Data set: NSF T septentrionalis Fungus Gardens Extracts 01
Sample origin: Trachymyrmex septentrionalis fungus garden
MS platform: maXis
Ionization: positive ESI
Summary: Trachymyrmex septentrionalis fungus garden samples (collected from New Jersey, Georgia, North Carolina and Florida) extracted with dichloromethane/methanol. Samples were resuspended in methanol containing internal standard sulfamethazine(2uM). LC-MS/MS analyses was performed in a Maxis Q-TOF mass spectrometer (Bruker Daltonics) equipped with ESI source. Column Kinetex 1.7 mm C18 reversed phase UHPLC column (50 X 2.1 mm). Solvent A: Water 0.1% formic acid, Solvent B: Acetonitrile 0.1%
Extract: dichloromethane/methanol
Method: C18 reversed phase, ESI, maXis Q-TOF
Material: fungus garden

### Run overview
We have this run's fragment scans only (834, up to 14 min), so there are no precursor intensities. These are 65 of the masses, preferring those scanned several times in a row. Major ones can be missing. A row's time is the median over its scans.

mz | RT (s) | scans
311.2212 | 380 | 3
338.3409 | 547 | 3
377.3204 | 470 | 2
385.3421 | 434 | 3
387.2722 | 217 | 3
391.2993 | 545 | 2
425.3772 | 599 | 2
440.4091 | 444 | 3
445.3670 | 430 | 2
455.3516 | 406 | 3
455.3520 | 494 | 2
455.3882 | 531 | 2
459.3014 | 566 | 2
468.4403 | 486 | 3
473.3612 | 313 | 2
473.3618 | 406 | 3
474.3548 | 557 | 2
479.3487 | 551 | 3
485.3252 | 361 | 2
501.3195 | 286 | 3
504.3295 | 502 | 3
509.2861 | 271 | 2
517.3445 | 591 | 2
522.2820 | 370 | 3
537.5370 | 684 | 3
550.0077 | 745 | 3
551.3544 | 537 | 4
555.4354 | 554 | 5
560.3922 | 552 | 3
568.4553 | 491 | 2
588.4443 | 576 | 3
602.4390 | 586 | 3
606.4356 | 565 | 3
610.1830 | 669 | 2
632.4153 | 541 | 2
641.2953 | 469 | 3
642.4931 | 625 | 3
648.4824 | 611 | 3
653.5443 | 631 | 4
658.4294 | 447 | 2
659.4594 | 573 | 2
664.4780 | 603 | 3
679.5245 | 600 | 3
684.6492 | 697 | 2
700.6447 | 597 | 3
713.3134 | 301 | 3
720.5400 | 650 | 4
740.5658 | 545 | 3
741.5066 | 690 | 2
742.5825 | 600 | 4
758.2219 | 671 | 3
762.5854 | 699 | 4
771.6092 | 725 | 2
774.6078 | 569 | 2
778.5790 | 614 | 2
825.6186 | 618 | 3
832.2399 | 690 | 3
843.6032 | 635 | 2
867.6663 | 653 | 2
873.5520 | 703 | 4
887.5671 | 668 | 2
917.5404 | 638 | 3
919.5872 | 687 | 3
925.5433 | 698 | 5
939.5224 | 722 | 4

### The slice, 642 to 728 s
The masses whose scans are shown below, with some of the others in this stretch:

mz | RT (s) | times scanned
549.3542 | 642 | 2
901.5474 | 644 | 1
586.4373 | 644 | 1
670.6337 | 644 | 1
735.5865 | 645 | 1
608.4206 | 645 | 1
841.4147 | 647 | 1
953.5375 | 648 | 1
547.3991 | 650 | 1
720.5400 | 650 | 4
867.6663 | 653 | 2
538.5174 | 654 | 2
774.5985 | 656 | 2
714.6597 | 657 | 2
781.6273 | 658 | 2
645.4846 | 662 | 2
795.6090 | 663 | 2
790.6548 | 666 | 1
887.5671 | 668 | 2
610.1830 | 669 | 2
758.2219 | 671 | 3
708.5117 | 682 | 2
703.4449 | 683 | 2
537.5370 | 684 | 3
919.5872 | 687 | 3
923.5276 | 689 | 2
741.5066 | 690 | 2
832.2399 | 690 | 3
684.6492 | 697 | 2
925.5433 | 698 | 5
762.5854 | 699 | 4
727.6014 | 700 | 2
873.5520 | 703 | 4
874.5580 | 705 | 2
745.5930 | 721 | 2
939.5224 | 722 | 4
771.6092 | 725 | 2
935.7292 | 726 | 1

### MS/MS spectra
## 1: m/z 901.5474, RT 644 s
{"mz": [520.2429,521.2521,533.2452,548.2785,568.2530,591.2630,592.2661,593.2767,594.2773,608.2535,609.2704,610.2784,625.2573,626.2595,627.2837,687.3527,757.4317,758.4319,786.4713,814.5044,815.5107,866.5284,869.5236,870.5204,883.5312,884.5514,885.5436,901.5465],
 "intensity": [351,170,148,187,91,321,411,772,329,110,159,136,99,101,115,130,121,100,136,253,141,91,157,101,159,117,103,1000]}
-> Ion formula probably C55H73N4O7+. A better scan would help confirm this.
Annotated peaks: m/z 901.5465 precursor; m/z 869.5236 C54H69N4O6+ loss of CH4O; m/z 815.5107 C51H67N4O5+ loss of C4H6O2; m/z 814.5044 C53H68NO6+ loss of C2H5N3O; m/z 786.4713 C51H64NO6+; m/z 757.4317 C47H57N4O5+; m/z 687.3527 C42H47N4O5+; m/z 610.2784 C37H40NO7+; m/z 609.2704 C35H37N4O6+; m/z 608.2535 C36H36N2O7+•; m/z 593.2767 C35H37N4O5+; m/z 592.2661 C37H38NO6+; m/z 591.2630 C37H37NO6+•; m/z 548.2785 C36H38NO4+; m/z 533.2452 C34H33N2O4+; m/z 520.2429 C29H34N3O6+

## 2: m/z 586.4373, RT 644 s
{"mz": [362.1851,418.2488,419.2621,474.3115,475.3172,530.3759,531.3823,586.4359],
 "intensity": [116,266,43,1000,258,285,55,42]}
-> Ion C36H61NO3P+, likely [M+H]+ of C36H60NO3P; structure open. Likely class: Benzene and substituted derivatives.
Annotated peaks: m/z 586.4359 precursor; m/z 530.3759 C32H53NO3P+ loss of C4H8; m/z 474.3115 C28H45NO3P+; m/z 418.2488 C24H37NO3P+
Ranked candidates for C36H60NO3P [M+H]+: CCCCN(CCCC)P(=O)(Oc1ccc(C(C)(C)C)cc1C(C)(C)C)Oc1ccc(C(C)(C)C)cc1C(C)(C)C (in silico) (0.11); CC(C)(C)c1cc(C(C)(C)C)c(OP(N)(=O)Oc2c(C(C)(C)C)cc(C(C)(C)C)cc2C(C)(C)C)c(C(C)(C)C)c1 (in silico) (0.03); something else (0.86)

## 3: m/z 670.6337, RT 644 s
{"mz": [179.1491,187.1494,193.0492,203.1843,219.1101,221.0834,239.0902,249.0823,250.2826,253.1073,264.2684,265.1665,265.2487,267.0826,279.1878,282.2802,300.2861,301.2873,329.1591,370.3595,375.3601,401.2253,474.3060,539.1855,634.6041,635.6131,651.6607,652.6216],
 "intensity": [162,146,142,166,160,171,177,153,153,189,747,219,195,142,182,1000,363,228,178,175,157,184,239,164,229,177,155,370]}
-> Probably Cer 41:0;O4, C41H83NO5, as [M+H]+.

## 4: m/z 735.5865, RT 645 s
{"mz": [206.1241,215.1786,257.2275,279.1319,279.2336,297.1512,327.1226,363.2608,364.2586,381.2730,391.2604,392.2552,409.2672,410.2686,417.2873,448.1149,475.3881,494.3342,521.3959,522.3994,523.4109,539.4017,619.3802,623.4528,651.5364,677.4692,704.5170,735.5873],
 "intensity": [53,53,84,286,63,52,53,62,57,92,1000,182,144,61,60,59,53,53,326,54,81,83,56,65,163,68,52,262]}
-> Ion formula probably C43H79N2O7+.
Annotated peaks: m/z 735.5873 precursor; m/z 523.4109 C30H55N2O5+; m/z 521.3959 C30H53N2O5+; m/z 475.3881 C29H51N2O3+; m/z 392.2552 C23H36O5+•; m/z 391.2604 C22H35N2O4+; m/z 381.2730 C21H37N2O4+; m/z 327.1226 C19H19O5+; m/z 215.1786 C16H23+

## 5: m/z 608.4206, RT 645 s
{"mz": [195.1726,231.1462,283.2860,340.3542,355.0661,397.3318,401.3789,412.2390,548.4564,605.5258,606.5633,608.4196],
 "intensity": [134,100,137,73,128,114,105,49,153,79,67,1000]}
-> Comes out with scan 2, and the two masses fit one molecule, C36H60NO3P, as [M+H]+ there and [M+Na]+ here. That would make the ion C36H60NNaO3P+.

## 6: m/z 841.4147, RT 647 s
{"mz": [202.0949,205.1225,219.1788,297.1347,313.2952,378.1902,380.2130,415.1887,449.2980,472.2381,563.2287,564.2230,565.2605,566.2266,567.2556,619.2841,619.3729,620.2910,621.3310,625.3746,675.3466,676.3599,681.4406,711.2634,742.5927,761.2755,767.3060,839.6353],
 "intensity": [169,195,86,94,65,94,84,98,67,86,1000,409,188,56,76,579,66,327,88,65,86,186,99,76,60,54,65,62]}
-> [M+H]+ of C49H60O12; best candidate, uncertain: CC(C)(C)c1cc(CCC(=O)OCC(COC(=O)CCc2ccc(O)cc2)(COC(=O)CCc2ccc(O)cc2)COC(=O)CCc2ccc(O)cc2)cc(C(C)(C)C)c1O. Likely class: Carboxylic acids and derivatives. A better scan would help confirm this.
Annotated peaks: m/z 676.3599 C40H52O9+•; m/z 675.3466 C47H47O4+; m/z 625.3746 C37H53O8+; m/z 567.2556 C32H39O9+; m/z 565.2605 C36H37O6+; m/z 563.2287 C32H35O9+; m/z 415.1887 C27H27O4+; m/z 205.1225 C13H17O2+
Ranked candidates for C49H60O12 [M+H]+: CC(C)(C)c1cc(CCC(=O)OCC(COC(=O)CCc2ccc(O)cc2)(COC(=O)CCc2ccc(O)cc2)COC(=O)CCc2ccc(O)cc2)cc(C(C)(C)C)c1O (0.59); something else (0.41)

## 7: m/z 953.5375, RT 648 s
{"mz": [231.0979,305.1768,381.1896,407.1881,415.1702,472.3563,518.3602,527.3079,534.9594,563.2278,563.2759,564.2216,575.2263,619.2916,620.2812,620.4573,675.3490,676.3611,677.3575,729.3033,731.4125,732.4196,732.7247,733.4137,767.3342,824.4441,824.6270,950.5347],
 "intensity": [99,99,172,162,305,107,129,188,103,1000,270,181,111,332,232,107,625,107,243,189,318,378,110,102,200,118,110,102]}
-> Ion formula probably C56H74N4NaO8+. Another ion of the same compound would help confirm this.
Annotated peaks: m/z 729.3033 C41H44N3NaO8+•; m/z 675.3490 C39H48N4NaO5+; m/z 415.1702 C30H23O2+; m/z 305.1768 C19H21N4+

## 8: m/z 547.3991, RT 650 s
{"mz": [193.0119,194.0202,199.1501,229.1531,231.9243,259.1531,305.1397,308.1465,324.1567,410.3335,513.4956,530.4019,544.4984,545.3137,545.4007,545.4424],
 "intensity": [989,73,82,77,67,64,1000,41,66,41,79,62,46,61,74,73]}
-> The ion is C33H55O6+. A better scan would help confirm this.

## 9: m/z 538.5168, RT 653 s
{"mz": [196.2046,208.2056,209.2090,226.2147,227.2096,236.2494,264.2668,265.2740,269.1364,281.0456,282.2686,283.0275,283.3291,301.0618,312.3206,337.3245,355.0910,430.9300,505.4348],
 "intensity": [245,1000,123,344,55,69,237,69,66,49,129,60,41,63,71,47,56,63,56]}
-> Ion formula probably C34H68NO3+. A better scan would help confirm this.

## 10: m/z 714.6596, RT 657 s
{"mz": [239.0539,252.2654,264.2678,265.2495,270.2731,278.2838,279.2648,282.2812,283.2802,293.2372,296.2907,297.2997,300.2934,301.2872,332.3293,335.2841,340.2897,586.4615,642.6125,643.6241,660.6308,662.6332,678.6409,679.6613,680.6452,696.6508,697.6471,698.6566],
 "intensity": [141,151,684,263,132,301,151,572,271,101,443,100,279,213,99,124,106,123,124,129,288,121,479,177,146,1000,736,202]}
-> The ion is C43H88NO6+. A better scan would help confirm this.

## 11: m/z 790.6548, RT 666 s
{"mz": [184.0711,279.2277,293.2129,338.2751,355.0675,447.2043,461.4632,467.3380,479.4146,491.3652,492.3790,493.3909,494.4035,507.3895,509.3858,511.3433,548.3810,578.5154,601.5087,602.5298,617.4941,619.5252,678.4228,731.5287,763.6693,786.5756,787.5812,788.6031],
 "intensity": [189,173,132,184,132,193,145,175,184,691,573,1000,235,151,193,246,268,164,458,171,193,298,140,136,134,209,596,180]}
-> Ion formula probably C48H88NO7+.

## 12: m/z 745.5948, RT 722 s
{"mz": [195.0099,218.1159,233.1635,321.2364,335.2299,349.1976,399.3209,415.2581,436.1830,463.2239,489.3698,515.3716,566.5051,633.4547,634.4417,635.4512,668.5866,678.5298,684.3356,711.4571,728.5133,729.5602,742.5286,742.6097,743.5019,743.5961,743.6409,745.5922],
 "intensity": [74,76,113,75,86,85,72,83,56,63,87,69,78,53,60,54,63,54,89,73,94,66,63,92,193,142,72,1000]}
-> Ion formula probably C44H82NaO7+. Another ion of the same compound would help confirm this.

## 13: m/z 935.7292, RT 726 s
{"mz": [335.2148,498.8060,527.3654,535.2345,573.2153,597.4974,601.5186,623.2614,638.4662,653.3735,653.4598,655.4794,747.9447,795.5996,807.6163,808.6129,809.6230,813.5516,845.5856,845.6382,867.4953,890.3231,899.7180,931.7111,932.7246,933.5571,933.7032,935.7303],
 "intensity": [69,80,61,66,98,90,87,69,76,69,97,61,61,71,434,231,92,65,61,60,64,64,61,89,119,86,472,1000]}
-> Ion formula probably C57H100NaO8+. The call may need more than this one scan.

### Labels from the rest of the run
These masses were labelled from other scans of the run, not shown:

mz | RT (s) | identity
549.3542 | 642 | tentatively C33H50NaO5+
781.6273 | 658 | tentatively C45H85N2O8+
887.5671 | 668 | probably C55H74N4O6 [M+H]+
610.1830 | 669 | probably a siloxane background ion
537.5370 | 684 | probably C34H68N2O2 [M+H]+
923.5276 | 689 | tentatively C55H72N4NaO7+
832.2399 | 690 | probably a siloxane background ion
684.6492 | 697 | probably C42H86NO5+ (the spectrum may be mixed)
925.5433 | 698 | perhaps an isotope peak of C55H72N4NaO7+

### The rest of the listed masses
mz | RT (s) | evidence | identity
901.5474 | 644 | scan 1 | tentatively C55H73N4O7+
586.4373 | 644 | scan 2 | probably C36H60NO3P [M+H]+
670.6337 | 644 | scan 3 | likely Cer 41:0;O4, C41H83NO5 [M+H]+
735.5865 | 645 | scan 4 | tentatively C43H79N2O7+
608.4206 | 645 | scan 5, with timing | probably [M+Na]+ of the molecule that gives 586.4373 (C36H60NO3P)
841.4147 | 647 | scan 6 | tentatively CC(C)(C)c1cc(CCC(=O)OCC(COC(=O)CCc2ccc(O)cc2)(COC(=O)CCc2ccc(O)cc2)COC(=O)CCc2ccc(O)cc2)cc(C(C)(C)C)c1O, C49H60O12 [M+H]+, usually a lab contaminant
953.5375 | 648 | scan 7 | tentatively C56H74N4NaO8+
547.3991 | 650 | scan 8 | probably C33H55O6+
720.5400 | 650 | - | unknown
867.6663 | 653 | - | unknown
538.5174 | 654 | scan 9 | tentatively C34H68NO3+
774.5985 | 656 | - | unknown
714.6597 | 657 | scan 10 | probably C43H88NO6+
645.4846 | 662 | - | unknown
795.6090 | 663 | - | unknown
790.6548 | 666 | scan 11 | tentatively C48H88NO7+
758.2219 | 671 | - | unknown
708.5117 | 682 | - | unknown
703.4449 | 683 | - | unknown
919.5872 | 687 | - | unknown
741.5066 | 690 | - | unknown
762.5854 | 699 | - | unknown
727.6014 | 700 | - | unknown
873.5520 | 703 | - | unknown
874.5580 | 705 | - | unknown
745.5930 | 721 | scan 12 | tentatively C44H82NaO7+
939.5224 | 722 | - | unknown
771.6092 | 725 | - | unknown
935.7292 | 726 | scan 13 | tentatively C57H100NaO8+

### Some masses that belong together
- At 644 s, 2 masses probably come from one molecule, C36H60NO3P: 586.4373 [M+H]+ and 608.4206 [M+Na]+.